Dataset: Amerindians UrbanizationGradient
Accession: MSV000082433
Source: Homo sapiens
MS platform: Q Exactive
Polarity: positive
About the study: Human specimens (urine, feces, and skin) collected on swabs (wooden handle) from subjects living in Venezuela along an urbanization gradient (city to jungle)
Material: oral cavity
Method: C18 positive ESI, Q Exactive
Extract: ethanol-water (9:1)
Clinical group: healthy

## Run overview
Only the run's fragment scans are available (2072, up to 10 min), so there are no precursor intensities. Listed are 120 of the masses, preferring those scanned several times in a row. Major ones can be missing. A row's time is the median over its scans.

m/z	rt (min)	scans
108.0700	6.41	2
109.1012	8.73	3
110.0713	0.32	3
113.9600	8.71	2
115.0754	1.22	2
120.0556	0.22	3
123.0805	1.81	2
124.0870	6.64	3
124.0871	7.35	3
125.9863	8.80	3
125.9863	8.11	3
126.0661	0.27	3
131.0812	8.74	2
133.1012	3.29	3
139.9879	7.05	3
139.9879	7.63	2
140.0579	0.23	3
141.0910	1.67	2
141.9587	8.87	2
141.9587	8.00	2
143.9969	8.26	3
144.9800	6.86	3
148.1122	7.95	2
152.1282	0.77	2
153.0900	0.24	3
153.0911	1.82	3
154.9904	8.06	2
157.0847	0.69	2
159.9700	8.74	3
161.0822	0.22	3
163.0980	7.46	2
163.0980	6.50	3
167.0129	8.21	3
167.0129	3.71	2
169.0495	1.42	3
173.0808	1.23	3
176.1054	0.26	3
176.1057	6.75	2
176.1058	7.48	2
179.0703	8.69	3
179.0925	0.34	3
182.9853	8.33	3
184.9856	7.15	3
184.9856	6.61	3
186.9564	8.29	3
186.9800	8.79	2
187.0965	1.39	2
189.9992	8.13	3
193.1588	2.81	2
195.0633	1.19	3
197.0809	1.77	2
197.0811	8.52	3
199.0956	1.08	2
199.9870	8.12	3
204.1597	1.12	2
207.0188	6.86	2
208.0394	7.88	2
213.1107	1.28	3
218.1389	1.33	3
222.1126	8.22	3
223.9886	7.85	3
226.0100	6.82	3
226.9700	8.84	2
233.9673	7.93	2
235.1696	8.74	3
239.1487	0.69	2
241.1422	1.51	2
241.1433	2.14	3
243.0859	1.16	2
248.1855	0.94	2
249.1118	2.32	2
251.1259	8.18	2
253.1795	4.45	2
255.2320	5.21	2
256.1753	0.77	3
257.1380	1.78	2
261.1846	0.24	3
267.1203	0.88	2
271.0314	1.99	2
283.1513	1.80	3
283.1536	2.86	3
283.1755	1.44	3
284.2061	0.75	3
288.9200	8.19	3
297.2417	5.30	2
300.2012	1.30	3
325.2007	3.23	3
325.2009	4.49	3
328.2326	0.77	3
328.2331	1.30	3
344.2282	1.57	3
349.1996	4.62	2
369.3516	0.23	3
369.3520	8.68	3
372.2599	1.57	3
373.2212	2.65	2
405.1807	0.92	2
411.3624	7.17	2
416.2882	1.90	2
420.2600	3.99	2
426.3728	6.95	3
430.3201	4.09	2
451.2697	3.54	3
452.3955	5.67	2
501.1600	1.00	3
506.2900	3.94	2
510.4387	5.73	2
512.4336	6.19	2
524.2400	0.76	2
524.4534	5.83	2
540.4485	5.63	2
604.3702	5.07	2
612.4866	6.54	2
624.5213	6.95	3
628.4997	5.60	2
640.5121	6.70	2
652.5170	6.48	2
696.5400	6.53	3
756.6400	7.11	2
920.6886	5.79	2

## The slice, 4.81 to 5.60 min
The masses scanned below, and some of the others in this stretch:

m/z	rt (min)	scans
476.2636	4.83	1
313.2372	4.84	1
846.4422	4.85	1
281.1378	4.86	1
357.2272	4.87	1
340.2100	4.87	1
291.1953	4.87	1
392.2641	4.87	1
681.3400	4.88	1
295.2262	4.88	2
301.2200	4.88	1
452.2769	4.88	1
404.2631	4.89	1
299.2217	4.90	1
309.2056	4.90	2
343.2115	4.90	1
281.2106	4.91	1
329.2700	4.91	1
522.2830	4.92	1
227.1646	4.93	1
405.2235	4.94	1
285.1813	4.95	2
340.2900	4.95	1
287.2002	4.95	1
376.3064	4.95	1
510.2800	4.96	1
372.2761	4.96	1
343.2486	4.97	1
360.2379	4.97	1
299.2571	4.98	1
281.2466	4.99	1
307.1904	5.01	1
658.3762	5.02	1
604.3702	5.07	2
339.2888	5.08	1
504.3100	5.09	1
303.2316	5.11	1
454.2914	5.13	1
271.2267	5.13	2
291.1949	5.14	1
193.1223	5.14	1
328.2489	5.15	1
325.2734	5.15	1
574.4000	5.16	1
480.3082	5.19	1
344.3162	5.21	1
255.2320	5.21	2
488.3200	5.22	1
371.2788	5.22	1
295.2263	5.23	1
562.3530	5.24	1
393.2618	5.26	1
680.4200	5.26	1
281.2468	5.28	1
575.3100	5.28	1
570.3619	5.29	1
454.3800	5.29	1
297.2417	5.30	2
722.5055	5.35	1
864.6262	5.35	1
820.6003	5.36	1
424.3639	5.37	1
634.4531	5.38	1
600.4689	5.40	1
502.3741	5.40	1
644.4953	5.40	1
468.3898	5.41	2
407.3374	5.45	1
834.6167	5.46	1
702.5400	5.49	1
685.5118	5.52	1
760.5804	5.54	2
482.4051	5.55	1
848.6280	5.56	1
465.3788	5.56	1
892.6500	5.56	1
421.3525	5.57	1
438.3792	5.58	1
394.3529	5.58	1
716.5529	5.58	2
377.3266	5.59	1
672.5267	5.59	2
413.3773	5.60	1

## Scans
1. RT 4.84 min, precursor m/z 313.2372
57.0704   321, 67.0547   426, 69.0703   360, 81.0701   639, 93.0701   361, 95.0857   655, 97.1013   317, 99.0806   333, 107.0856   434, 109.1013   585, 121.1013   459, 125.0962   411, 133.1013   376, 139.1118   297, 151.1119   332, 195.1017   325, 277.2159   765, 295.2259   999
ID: Level 3: related to FA 18:3;O, with +H2O (+18.0106 Da). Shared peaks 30, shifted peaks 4. That gives C18H33O4+. The scaffold is a hypothesis.
Peaks: 295.2259 C18H31O3+; 277.2159 C18H29O2+; 151.1119 C10H15O+; 139.1118 C9H15O+; 133.1013 C10H13+; 125.0962 C8H13O+; 109.1013 C8H13+; 107.0856 C8H11+; 99.0806 C6H11O+; 97.1013 C7H13+; 95.0857 C7H11+; 93.0701 C7H9+; 81.0701 C6H9+; 69.0703 C5H9+; 67.0547 C5H7+; 57.0704 C4H9+

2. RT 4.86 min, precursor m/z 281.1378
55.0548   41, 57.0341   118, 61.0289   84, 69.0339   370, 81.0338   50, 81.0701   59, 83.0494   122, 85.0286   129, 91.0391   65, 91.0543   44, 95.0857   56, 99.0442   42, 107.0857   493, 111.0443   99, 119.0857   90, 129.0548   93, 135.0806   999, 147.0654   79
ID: Composition C15H21O5+; not identified further. (p = 1.00).
Chance of each structure for C15H22O6 [M+H-H2O]+: Cc1ccc(C2OC(CO)C(O)C(C(O)CO)O2)cc1C 27%; Cc1ccc(C2OCC(O)C(C(O)C(O)CO)O2)cc1C 9%; Cc1ccc(C2OCC(O)C(C(O)C(O)CO)O2)c(C)c1 7%; something else 57%
Peaks: 147.0654 C6H11O4+; 135.0806 C9H11O+; 129.0548 C6H9O3+; 119.0857 C9H11+; 111.0443 C6H7O2+; 107.0857 C8H11+; 99.0442 C5H7O2+; 95.0857 C7H11+; 91.0543 C7H7+; 91.0391 C3H7O3+; 85.0286 C4H5O2+; 83.0494 C5H7O+; 81.0701 C6H9+; 81.0338 C5H5O+; 69.0339 C4H5O+; 61.0289 C2H5O2+; 57.0341 C3H5O+; 55.0548 C4H7+

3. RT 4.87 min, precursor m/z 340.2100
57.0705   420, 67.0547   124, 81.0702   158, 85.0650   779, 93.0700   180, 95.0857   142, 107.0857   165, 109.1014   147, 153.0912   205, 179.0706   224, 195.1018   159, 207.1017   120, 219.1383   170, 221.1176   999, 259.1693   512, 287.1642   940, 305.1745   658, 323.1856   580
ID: Likely formula C18H26O5 ([M+NH4]+, ion C18H30NO5+). (p = 0.98).
Peaks: 323.1856 C18H27O5+; 305.1745 C18H25O4+; 287.1642 C18H23O3+; 259.1693 C17H23O2+; 221.1176 C13H17O3+; 219.1383 C14H19O2+; 207.1017 C12H15O3+; 195.1018 C11H15O3+; 179.0706 C10H11O3+; 153.0912 C9H13O2+; 109.1014 C8H13+; 107.0857 C8H11+; 95.0857 C7H11+; 93.0700 C7H9+; 85.0650 C5H9O+; 81.0702 C6H9+; 67.0547 C5H7+; 57.0705 C4H9+

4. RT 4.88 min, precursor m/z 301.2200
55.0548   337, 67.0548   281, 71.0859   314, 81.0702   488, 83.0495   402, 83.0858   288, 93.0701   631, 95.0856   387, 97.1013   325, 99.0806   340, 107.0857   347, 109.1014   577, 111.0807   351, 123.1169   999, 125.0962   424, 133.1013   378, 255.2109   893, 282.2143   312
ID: Low-mass fragments fit 123.1169 C9H15+, 109.1014 C8H13+, 97.1013 C7H13+, 95.0856 C7H11+, 93.0701 C7H9+, 83.0858 C6H11+, 83.0495 C5H7O+, 81.0702 C6H9+, 71.0859 C5H11+, 67.0548 C5H7+, 55.0548 C4H7+. Formula: undetermined. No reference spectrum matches.

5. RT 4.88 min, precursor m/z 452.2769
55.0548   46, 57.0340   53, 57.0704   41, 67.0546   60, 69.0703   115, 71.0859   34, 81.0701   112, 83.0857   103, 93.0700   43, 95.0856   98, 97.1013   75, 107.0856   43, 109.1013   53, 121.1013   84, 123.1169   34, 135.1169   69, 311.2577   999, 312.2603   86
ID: [M+H]+ of LPE 16:1, C21H42NO7P (rule-based lipid annotation). Double-bond position and branching are not determined.
Peaks: 311.2577 C19H35O3+; 135.1169 C10H15+; 109.1013 C8H13+; 107.0856 C8H11+; 97.1013 C7H13+; 95.0856 C7H11+; 93.0700 C7H9+; 83.0857 C6H11+; 81.0701 C6H9+; 69.0703 C5H9+; 67.0546 C5H7+; 57.0704 C4H9+; 57.0340 C3H5O+; 55.0548 C4H7+

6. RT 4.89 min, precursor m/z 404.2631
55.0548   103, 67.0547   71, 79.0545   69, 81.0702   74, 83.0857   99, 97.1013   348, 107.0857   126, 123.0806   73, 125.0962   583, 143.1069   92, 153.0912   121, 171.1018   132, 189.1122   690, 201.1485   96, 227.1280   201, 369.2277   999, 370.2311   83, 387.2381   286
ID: Likely formula C20H34O7 ([M+NH4]+, ion C20H38NO7+). (p = 0.96).
Peaks: 387.2381 C20H35O7+; 369.2277 C20H33O6+; 227.1280 C12H19O4+; 201.1485 C11H21O3+; 189.1122 C9H17O4+; 171.1018 C9H15O3+; 153.0912 C9H13O2+; 143.1069 C8H15O2+; 125.0962 C8H13O+; 123.0806 C8H11O+; 107.0857 C8H11+; 97.1013 C7H13+; 83.0857 C6H11+; 81.0702 C6H9+; 79.0545 C6H7+; 67.0547 C5H7+; 55.0548 C4H7+

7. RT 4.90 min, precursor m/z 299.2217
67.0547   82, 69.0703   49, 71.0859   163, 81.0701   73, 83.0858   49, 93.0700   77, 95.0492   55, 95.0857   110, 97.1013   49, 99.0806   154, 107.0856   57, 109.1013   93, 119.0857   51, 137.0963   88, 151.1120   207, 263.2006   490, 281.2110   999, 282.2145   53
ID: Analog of FA 18:2;O; mass difference +1.9793, +O -CH2. 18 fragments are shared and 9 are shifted. So [M+H]+ of C17H30O4. The scaffold is a hypothesis.
Peaks: 281.2110 C17H29O3+; 263.2006 C17H27O2+; 151.1120 C10H15O+; 137.0963 C9H13O+; 119.0857 C9H11+; 109.1013 C8H13+; 107.0856 C8H11+; 99.0806 C6H11O+; 97.1013 C7H13+; 95.0857 C7H11+; 95.0492 C6H7O+; 93.0700 C7H9+; 83.0858 C6H11+; 81.0701 C6H9+

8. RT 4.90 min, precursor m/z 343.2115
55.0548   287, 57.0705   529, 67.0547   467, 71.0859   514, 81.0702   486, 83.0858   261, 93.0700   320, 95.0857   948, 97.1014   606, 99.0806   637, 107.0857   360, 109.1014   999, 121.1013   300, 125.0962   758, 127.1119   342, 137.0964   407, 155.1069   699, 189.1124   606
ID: Composition C18H31O6+; not identified further. (p = 0.96).
Peaks: 189.1124 C9H17O4+; 155.1069 C9H15O2+; 137.0964 C9H13O+; 127.1119 C8H15O+; 125.0962 C8H13O+; 109.1014 C8H13+; 107.0857 C8H11+; 99.0806 C6H11O+; 97.1014 C7H13+; 95.0857 C7H11+; 93.0700 C7H9+; 83.0858 C6H11+; 81.0702 C6H9+; 71.0859 C5H11+; 67.0547 C5H7+; 57.0705 C4H9+; 55.0548 C4H7+

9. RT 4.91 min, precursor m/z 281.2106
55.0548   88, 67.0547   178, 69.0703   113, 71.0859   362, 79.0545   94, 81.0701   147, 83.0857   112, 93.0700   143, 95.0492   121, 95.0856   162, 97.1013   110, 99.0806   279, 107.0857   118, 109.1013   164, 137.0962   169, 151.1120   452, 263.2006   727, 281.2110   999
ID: Appears at about the same time as scan 7, and together they fit one molecule, C17H30O4, as [M+H]+ there and [M+H-H2O]+ here. So this ion is probably C17H29O3+.
Peaks: 281.2110 C17H29O3+ precursor; 263.2006 C17H27O2+; 151.1120 C10H15O+; 137.0962 C9H13O+; 109.1013 C8H13+; 107.0857 C8H11+; 97.1013 C7H13+; 95.0856 C7H11+; 95.0492 C6H7O+; 93.0700 C7H9+; 83.0857 C6H11+; 81.0701 C6H9+; 79.0545 C6H7+; 71.0859 C5H11+; 69.0703 C5H9+; 67.0547 C5H7+; 55.0548 C4H7+

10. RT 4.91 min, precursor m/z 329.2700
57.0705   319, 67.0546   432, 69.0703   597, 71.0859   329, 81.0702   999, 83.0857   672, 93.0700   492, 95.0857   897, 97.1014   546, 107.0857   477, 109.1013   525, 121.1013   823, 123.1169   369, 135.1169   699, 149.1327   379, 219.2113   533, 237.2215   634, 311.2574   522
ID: Lipid MG 16:1 (C19H36O4, [M+H]+); chains and positions are not fixed. (p = 0.97).
Peaks: 311.2574 C19H35O3+; 237.2215 C16H29O+; 219.2113 C16H27+; 149.1327 C11H17+; 135.1169 C10H15+; 123.1169 C9H15+; 109.1013 C8H13+; 107.0857 C8H11+; 97.1014 C7H13+; 95.0857 C7H11+; 93.0700 C7H9+; 83.0857 C6H11+; 81.0702 C6H9+; 71.0859 C5H11+; 69.0703 C5H9+; 67.0546 C5H7+; 57.0705 C4H9+

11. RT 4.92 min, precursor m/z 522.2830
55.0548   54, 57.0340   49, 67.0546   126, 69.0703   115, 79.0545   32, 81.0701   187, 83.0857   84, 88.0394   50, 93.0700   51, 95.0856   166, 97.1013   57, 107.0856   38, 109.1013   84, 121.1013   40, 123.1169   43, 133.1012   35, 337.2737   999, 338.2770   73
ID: Composition C24H45NO9P+; not identified further. (p = 0.99). Likely class: Glycerophospholipids.
Peaks: 337.2737 C21H37O3+; 123.1169 C9H15+; 109.1013 C8H13+; 97.1013 C7H13+; 95.0856 C7H11+; 93.0700 C7H9+; 88.0394 C3H6NO2+; 83.0857 C6H11+; 81.0701 C6H9+; 69.0703 C5H9+; 67.0546 C5H7+; 57.0340 C3H5O+; 55.0548 C4H7+

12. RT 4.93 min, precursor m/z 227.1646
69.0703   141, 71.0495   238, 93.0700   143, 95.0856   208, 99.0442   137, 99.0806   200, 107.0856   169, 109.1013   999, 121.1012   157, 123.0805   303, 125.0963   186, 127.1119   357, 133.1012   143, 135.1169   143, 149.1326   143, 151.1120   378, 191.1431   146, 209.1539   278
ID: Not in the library, but it fragments like 7-methylidene-10-oxo-4-propan-2-ylundec-5-enoic acid (C=C(C=CC(CCC(=O)O)C(C)C)CCC(C)=O) offset by -26.0157 = -C2H2. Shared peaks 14, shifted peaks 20. Likely C13H22O3, observed as [M+H]+. The link is tentative.
Peaks: 209.1539 C13H21O2+; 191.1431 C13H19O+; 151.1120 C10H15O+; 149.1326 C11H17+; 135.1169 C10H15+; 133.1012 C10H13+; 127.1119 C8H15O+; 123.0805 C8H11O+; 109.1013 C8H13+; 107.0856 C8H11+; 99.0442 C5H7O2+; 95.0856 C7H11+; 93.0700 C7H9+; 71.0495 C4H7O+; 69.0703 C5H9+

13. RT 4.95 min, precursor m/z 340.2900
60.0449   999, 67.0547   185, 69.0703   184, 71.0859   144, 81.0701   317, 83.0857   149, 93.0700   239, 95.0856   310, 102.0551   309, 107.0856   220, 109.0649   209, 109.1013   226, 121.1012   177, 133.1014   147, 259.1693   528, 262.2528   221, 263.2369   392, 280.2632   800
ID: Low-mass fragments fit 133.1014 C10H13+, 109.1013 C8H13+, 107.0856 C8H11+, 102.0551 C4H8NO2+, 95.0856 C7H11+, 93.0700 C7H9+, 83.0857 C6H11+, 81.0701 C6H9+, 71.0859 C5H11+, 69.0703 C5H9+, 67.0547 C5H7+, 60.0449 C2H6NO+. Formula: undetermined. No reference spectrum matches.

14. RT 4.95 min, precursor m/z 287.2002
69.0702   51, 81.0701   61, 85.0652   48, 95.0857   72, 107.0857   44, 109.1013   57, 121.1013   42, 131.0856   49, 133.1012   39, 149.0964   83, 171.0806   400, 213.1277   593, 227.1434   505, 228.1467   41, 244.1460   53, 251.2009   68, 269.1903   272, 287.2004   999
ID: Composition C19H27O2+; not identified further. (p = 1.00).
Peaks: 287.2004 C19H27O2+ precursor; 269.1903 C19H25O+; 227.1434 C16H19O+; 213.1277 C15H17O+; 171.0806 C12H11O+; 149.0964 C10H13O+; 133.1012 C10H13+; 131.0856 C10H11+; 109.1013 C8H13+; 107.0857 C8H11+; 95.0857 C7H11+; 85.0652 C5H9O+; 81.0701 C6H9+; 69.0702 C5H9+

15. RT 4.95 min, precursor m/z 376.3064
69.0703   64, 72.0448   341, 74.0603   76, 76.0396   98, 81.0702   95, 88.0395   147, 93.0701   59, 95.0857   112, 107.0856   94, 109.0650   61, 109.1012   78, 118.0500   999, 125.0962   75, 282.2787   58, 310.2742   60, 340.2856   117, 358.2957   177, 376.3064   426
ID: Composition C20H42NO5+; not identified further. (p = 0.99).
Peaks: 376.3064 C20H42NO5+ precursor; 358.2957 C20H40NO4+; 340.2856 C20H38NO3+; 310.2742 C19H36NO2+; 282.2787 C18H36NO+; 125.0962 C8H13O+; 118.0500 C4H8NO3+; 109.1012 C8H13+; 109.0650 C7H9O+; 107.0856 C8H11+; 95.0857 C7H11+; 93.0701 C7H9+; 88.0395 C3H6NO2+; 81.0702 C6H9+; 76.0396 C2H6NO2+; 74.0603 C3H8NO+; 72.0448 C3H6NO+; 69.0703 C5H9+

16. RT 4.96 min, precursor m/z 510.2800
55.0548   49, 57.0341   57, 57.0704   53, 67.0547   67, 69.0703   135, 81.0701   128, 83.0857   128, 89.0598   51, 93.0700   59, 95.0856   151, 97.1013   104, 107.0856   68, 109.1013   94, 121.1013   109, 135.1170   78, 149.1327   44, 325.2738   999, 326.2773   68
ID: Composition C23H45NO9P+; not identified further. (p = 0.94). Likely class: Glycerophospholipids.
Peaks: 325.2738 C20H37O3+; 149.1327 C11H17+; 135.1170 C10H15+; 109.1013 C8H13+; 107.0856 C8H11+; 97.1013 C7H13+; 95.0856 C7H11+; 93.0700 C7H9+; 89.0598 C4H9O2+; 83.0857 C6H11+; 81.0701 C6H9+; 69.0703 C5H9+; 67.0547 C5H7+; 57.0704 C4H9+; 57.0341 C3H5O+; 55.0548 C4H7+

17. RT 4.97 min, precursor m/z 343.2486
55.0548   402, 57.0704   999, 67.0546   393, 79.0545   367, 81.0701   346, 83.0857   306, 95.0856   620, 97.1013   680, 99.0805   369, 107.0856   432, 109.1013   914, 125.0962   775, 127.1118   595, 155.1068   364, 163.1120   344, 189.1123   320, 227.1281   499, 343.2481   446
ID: Composition C19H35O5+; not identified further. (p = 1.00).
Peaks: 343.2481 C19H35O5+ precursor; 227.1281 C12H19O4+; 189.1123 C9H17O4+; 163.1120 C11H15O+; 155.1068 C9H15O2+; 127.1118 C8H15O+; 125.0962 C8H13O+; 109.1013 C8H13+; 107.0856 C8H11+; 99.0805 C6H11O+; 97.1013 C7H13+; 95.0856 C7H11+; 83.0857 C6H11+; 81.0701 C6H9+; 79.0545 C6H7+; 67.0546 C5H7+; 57.0704 C4H9+; 55.0548 C4H7+

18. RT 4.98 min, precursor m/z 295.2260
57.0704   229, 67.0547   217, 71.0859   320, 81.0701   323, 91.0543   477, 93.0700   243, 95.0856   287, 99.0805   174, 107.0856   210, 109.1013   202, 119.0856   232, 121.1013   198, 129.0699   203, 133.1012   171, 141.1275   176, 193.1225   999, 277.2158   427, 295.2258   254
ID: Tentative composition C18H31O3+. (p = 0.80).
Peaks: 295.2258 C18H31O3+ precursor; 277.2158 C18H29O2+; 193.1225 C12H17O2+; 141.1275 C9H17O+; 133.1012 C10H13+; 129.0699 C10H9+; 119.0856 C9H11+; 109.1013 C8H13+; 107.0856 C8H11+; 99.0805 C6H11O+; 95.0856 C7H11+; 93.0700 C7H9+; 91.0543 C7H7+; 81.0701 C6H9+; 71.0859 C5H11+; 67.0547 C5H7+; 57.0704 C4H9+

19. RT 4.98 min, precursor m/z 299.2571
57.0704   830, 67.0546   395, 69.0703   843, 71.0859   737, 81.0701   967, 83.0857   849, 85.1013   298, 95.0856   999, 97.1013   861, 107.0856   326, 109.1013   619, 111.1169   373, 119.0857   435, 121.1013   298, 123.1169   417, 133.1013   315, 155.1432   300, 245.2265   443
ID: Composition C18H35O3+; not identified further. (p = 1.00).
Peaks: 245.2265 C18H29+; 155.1432 C10H19O+; 133.1013 C10H13+; 123.1169 C9H15+; 119.0857 C9H11+; 111.1169 C8H15+; 109.1013 C8H13+; 107.0856 C8H11+; 97.1013 C7H13+; 95.0856 C7H11+; 85.1013 C6H13+; 83.0857 C6H11+; 81.0701 C6H9+; 71.0859 C5H11+; 69.0703 C5H9+; 67.0546 C5H7+; 57.0704 C4H9+

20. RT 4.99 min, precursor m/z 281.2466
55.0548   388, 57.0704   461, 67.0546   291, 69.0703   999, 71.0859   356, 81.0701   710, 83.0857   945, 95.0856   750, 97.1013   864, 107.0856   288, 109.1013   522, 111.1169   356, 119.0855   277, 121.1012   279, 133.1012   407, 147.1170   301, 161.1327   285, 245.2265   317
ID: Composition C18H33O2+; not identified further. (p = 1.00). Likely class: Fatty Acyls.
Peaks: 245.2265 C18H29+; 147.1170 C11H15+; 133.1012 C10H13+; 119.0855 C9H11+; 111.1169 C8H15+; 109.1013 C8H13+; 107.0856 C8H11+; 97.1013 C7H13+; 95.0856 C7H11+; 83.0857 C6H11+; 81.0701 C6H9+; 71.0859 C5H11+; 69.0703 C5H9+; 67.0546 C5H7+; 57.0704 C4H9+; 55.0548 C4H7+

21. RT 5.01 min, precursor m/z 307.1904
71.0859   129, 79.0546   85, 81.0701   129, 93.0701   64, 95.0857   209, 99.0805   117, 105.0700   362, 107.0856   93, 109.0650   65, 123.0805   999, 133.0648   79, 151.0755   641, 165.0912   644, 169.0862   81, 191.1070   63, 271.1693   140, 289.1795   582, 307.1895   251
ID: Composition C18H27O4+; not identified further. (p = 1.00).
Peaks: 307.1895 C18H27O4+ precursor; 289.1795 C18H25O3+; 271.1693 C18H23O2+; 191.1070 C12H15O2+; 169.0862 C9H13O3+; 165.0912 C10H13O2+; 151.0755 C9H11O2+; 133.0648 C9H9O+; 123.0805 C8H11O+; 109.0650 C7H9O+; 107.0856 C8H11+; 105.0700 C8H9+; 99.0805 C6H11O+; 95.0857 C7H11+; 93.0701 C7H9+; 81.0701 C6H9+; 79.0546 C6H7+; 71.0859 C5H11+

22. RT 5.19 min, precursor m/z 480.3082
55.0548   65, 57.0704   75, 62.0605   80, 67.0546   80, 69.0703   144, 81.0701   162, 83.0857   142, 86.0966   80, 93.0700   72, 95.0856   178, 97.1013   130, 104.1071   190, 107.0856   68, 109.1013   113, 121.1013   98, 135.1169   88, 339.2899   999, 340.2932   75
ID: Composition C23H47NO7P+; not identified further. (p = 1.00). Likely class: Glycerophospholipids.
Peaks: 339.2899 C21H39O3+; 135.1169 C10H15+; 109.1013 C8H13+; 107.0856 C8H11+; 104.1071 C5H14NO+; 97.1013 C7H13+; 95.0856 C7H11+; 93.0700 C7H9+; 86.0966 C5H12N+; 83.0857 C6H11+; 81.0701 C6H9+; 69.0703 C5H9+; 67.0546 C5H7+; 62.0605 C2H8NO+; 57.0704 C4H9+; 55.0548 C4H7+

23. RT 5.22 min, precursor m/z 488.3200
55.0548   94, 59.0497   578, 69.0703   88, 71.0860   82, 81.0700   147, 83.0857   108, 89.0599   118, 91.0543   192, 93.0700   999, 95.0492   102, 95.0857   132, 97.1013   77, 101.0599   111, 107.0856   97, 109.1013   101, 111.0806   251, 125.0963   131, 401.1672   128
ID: Low-mass fragments fit 109.1013 C8H13+, 107.0856 C8H11+, 97.1013 C7H13+, 95.0857 C7H11+, 93.0700 C7H9+, 91.0543 C7H7+, 89.0599 C4H9O2+, 83.0857 C6H11+, 81.0700 C6H9+, 71.0860 C5H11+, 69.0703 C5H9+, 59.0497 C3H7O+, 55.0548 C4H7+. Often a marker: 91.0543 (benzyl or tropylium); isomers are possible. Tentative formulas, best first: C29H46NO3S+ 0.25; C25H46NO8+ 0.09. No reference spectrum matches.

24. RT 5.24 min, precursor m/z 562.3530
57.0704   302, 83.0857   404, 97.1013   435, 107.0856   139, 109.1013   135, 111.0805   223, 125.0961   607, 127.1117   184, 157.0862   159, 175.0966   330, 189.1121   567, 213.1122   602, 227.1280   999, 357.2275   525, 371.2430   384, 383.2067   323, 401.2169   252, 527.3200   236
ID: Low-mass fragments fit 109.1013 C8H13+, 107.0856 C8H11+, 97.1013 C7H13+, 83.0857 C6H11+, 57.0704 C4H9+. Formula: undetermined. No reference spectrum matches.

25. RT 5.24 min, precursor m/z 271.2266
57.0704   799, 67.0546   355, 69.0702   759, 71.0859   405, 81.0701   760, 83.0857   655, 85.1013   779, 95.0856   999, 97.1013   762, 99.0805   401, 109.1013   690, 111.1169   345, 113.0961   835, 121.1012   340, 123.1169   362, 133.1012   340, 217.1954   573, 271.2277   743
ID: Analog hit: 9,10-Dihydroxystearic acid | CCCCCCCCC(O)C(O)CCCCCCCC(=O)O | [M+H-H2O]+ | delta -28.0313 | -C2H4. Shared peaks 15, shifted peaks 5. That gives C16H31O3+. The scaffold is a hypothesis.
Peaks: 271.2277 C16H31O3+ precursor; 217.1954 C16H25+; 133.1012 C10H13+; 123.1169 C9H15+; 113.0961 C7H13O+; 111.1169 C8H15+; 109.1013 C8H13+; 97.1013 C7H13+; 95.0856 C7H11+; 85.1013 C6H13+; 83.0857 C6H11+; 81.0701 C6H9+; 71.0859 C5H11+; 69.0702 C5H9+; 67.0546 C5H7+; 57.0704 C4H9+

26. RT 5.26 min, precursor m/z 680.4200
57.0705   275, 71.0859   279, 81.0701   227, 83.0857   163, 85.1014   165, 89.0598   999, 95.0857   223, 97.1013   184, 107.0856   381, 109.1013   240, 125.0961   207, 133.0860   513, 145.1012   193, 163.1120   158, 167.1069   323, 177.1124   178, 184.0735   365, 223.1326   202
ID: Low-mass fragments fit 145.1012 C11H13+, 109.1013 C8H13+, 107.0856 C8H11+, 97.1013 C7H13+, 95.0857 C7H11+, 89.0598 C4H9O2+, 85.1014 C6H13+, 83.0857 C6H11+, 81.0701 C6H9+, 71.0859 C5H11+, 57.0705 C4H9+. Often a marker: 89.0598 (polyethylene glycol unit); isomers are possible. Tentative formulas, best first: C33H62NO13+ 0.15. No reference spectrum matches.

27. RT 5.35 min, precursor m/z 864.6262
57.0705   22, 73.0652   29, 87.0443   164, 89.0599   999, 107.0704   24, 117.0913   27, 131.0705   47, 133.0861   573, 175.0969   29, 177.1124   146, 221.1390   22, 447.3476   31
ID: Likely formula C42H86O16 ([M+NH4]+, ion C42H90NO16+). (p = 0.90). Likely class: Organooxygen compounds.
Peaks: 177.1124 C8H17O4+; 133.0861 C6H13O3+; 131.0705 C6H11O3+; 89.0599 C4H9O2+; 87.0443 C4H7O2+

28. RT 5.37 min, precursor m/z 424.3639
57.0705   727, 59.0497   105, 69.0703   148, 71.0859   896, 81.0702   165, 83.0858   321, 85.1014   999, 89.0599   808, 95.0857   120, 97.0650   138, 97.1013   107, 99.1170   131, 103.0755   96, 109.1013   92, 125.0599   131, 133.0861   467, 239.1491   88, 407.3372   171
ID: Likely formula C22H46O6 ([M+NH4]+, ion C22H50NO6+). (p = 0.91). Likely class: Organooxygen compounds.
Peaks: 407.3372 C22H47O6+; 239.1491 C10H23O6+; 125.0599 C7H9O2+; 109.1013 C8H13+; 103.0755 C5H11O2+; 99.1170 C7H15+; 97.1013 C7H13+; 97.0650 C6H9O+; 95.0857 C7H11+; 85.1014 C6H13+; 83.0858 C6H11+; 81.0702 C6H9+; 71.0859 C5H11+; 69.0703 C5H9+; 59.0497 C3H7O+; 57.0705 C4H9+

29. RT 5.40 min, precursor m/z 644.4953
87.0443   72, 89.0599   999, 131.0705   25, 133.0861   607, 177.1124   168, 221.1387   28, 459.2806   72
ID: Likely formula C32H66O11 ([M+NH4]+, ion C32H70NO11+). (p = 0.90). Likely class: Organooxygen compounds.
Chance of each structure for C32H66O11 [M+NH4]+: CCCCCCCCCCCCOCCOCCOCCOCCOCCOCCOCCOCCOCCOCCO 37%; CC(C)CC(C)CC(CC(C)C)OCCOCCOCCOCCOCCOCCOCCOCCOCCOCCO 6%; CCCCCCCCCCC(C)OCCOCCOCCOCCOCCOCCOCCOCCOCCOCCO (in silico) 4%; something else 53%
Peaks: 459.2806 C20H43O11+; 177.1124 C8H17O4+; 133.0861 C6H13O3+; 89.0599 C4H9O2+; 87.0443 C4H7O2+

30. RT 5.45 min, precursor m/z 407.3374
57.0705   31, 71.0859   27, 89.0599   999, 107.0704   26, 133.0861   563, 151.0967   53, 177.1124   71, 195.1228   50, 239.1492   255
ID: Elutes with scan 28, and together they fit one molecule, C22H46O6, as [M+NH4]+ there and [M+H]+ here. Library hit: Laureth-5; C22H46O6; [M+H]+; CCCCCCCCCCCCOCCOCCOCCOCCOCCO. The spectrum does not place double bonds or branches. (Organic oxygen compounds > Organooxygen compounds).
Peaks: 239.1492 C10H23O6+; 195.1228 C8H19O5+; 151.0967 C6H15O4+; 71.0859 C5H11+; 57.0705 C4H9+

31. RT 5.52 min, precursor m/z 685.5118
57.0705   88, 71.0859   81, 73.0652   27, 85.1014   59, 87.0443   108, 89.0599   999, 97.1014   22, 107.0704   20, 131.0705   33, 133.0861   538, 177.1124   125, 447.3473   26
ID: Composition C35H73O12+; not identified further. (p = 0.99).
Peaks: 177.1124 C8H17O4+; 133.0861 C6H13O3+; 89.0599 C4H9O2+; 87.0443 C4H7O2+; 85.1014 C6H13+; 71.0859 C5H11+; 57.0705 C4H9+

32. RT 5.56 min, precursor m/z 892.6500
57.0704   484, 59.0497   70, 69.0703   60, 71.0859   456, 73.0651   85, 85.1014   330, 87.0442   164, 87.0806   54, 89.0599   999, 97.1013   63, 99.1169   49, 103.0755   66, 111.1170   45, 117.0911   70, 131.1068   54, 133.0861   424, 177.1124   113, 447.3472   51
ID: Low-mass fragments fit 97.1013 C7H13+, 89.0599 C4H9O2+, 87.0442 C4H7O2+, 85.1014 C6H13+, 73.0651 C4H9O+, 71.0859 C5H11+, 69.0703 C5H9+, 59.0497 C3H7O+, 57.0704 C4H9+. Often a marker: 89.0599 (polyethylene glycol unit); isomers are possible. Formula: undetermined. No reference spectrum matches.

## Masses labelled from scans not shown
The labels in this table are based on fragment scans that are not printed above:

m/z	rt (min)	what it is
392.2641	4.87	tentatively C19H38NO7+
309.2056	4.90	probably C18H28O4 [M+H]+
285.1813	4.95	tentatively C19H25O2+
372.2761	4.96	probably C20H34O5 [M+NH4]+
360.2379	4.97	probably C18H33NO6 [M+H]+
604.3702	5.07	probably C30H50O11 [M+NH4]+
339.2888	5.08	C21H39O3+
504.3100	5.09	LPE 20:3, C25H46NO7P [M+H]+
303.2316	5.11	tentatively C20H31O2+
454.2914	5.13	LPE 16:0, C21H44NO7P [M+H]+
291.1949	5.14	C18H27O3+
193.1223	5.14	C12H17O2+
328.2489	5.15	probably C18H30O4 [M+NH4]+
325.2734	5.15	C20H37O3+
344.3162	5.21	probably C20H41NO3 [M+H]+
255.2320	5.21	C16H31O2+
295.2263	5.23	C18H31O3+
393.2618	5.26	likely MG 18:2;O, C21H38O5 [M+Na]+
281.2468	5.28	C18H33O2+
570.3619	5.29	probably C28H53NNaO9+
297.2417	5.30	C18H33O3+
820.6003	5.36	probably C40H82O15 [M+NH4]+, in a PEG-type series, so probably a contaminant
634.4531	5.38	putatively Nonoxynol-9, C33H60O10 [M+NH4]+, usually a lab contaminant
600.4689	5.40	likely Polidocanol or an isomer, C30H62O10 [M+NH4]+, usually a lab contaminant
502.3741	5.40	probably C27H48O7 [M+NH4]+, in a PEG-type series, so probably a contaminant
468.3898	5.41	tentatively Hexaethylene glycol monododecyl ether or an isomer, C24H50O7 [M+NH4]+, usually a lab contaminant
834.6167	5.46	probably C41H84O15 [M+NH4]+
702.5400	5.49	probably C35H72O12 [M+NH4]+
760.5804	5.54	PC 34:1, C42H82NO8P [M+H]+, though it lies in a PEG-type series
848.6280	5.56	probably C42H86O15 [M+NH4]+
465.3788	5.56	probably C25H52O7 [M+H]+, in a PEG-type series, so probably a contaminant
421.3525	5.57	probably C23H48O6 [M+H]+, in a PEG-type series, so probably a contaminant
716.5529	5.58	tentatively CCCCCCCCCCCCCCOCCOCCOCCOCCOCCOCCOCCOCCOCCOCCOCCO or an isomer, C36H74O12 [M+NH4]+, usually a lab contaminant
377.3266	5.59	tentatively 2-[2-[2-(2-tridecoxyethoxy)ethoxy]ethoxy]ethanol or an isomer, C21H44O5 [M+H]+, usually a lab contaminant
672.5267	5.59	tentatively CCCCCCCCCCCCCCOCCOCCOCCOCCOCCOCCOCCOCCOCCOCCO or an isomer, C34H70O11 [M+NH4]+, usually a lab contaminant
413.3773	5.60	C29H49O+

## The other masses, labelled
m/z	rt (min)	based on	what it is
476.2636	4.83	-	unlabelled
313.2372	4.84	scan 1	C18H33O4+
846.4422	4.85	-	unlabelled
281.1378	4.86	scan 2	C15H21O5+
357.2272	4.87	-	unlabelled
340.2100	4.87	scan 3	probably C18H26O5 [M+NH4]+
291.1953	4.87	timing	probably [M+H-H2O]+ of the molecule that gives 309.2056 (C18H28O4)
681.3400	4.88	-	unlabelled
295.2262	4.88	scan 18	tentatively C18H31O3+
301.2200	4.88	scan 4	unlabelled
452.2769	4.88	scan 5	LPE 16:1, C21H42NO7P [M+H]+
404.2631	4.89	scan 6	probably C20H34O7 [M+NH4]+
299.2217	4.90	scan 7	probably C17H30O4 [M+H]+
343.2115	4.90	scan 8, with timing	probably [M+H-NH3]+ of the molecule that gives 360.2379 (C18H33NO6)
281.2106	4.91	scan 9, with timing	probably [M+H-H2O]+ of the molecule that gives 299.2217 (C17H30O4)
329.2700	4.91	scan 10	MG 16:1, C19H36O4 [M+H]+
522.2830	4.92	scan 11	C24H45NO9P+
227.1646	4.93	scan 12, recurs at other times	probably C13H22O3 [M+H]+ (perhaps background, or a peak's tail)
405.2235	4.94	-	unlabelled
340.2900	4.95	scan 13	unlabelled
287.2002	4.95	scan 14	C19H27O2+
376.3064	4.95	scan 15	C20H42NO5+
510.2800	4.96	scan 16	C23H45NO9P+
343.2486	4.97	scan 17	C19H35O5+
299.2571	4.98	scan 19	C18H35O3+
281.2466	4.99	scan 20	C18H33O2+
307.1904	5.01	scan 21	C18H27O4+
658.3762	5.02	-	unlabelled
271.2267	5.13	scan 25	C16H31O3+
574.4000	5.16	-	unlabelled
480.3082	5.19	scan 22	C23H47NO7P+
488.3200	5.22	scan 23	unlabelled
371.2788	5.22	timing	probably [M+H]+ of the molecule that gives 393.2618 (likely MG 18:2;O)
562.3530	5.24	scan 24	unlabelled
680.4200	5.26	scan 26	unlabelled
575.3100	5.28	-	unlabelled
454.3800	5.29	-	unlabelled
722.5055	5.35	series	probably a PEG-type polymer or detergent, in a series 44.026 Da apart in neutral mass
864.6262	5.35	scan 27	probably C42H86O16 [M+NH4]+, in a PEG-type series, so probably a contaminant
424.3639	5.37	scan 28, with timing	probably [M+NH4]+ of the molecule that gives 407.3374 (putatively Laureth-5 or an isomer), usually a lab contaminant
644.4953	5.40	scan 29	probably C32H66O11 [M+NH4]+, in a PEG-type series, so probably a contaminant
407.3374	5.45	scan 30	putatively Laureth-5 or an isomer, C22H46O6 [M+H]+, usually a lab contaminant
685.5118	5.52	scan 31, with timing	probably [M+H]+ of the molecule that gives 702.5400 (C35H72O12)
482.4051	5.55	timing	probably [M+NH4]+ of the molecule that gives 465.3788 (C25H52O7), in a PEG-type series, so probably a contaminant
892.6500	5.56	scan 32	unlabelled
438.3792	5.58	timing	probably [M+NH4]+ of the molecule that gives 421.3525 (C23H48O6), in a PEG-type series, so probably a contaminant
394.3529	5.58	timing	probably [M+NH4]+ of the molecule that gives 377.3266 (C21H44O5), usually a lab contaminant

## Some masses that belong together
- At 4.90 min, 2 masses probably come from one molecule, C17H30O4: 299.2217 [M+H]+ and 281.2106 [M+H-H2O]+.
- At 4.90 min, 2 masses probably come from one molecule, C18H28O4: 309.2056 [M+H]+ and 291.1953 [M+H-H2O]+.
- At 4.97 min, 2 masses probably come from one molecule, C18H33NO6: 360.2379 [M+H]+ and 343.2115 [M+H-NH3]+.
- At 5.26 min, 2 masses probably come from one molecule, likely MG 18:2;O (C21H38O5): 393.2618 [M+Na]+ and 371.2788 [M+H]+.
- At 5.45 min, 2 masses probably come from one molecule, putatively Laureth-5 or an isomer (C22H46O6), usually a lab contaminant: 407.3374 [M+H]+ and 424.3639 [M+NH4]+.
- At 5.49 min, 2 masses probably come from one molecule, C35H72O12: 702.5400 [M+NH4]+ and 685.5118 [M+H]+.
- At 5.56 min, 2 masses probably come from one molecule, C25H52O7, in a PEG-type series, so probably a contaminant: 465.3788 [M+H]+ and 482.4051 [M+NH4]+.
- At 5.57 min, 2 masses probably come from one molecule, C23H48O6, in a PEG-type series, so probably a contaminant: 421.3525 [M+H]+ and 438.3792 [M+NH4]+.
- At 5.59 min, 2 masses probably come from one molecule, tentatively 2-[2-[2-(2-tridecoxyethoxy)ethoxy]ethoxy]ethanol or an isomer (C21H44O5), usually a lab contaminant: 377.3266 [M+H]+ and 394.3529 [M+NH4]+.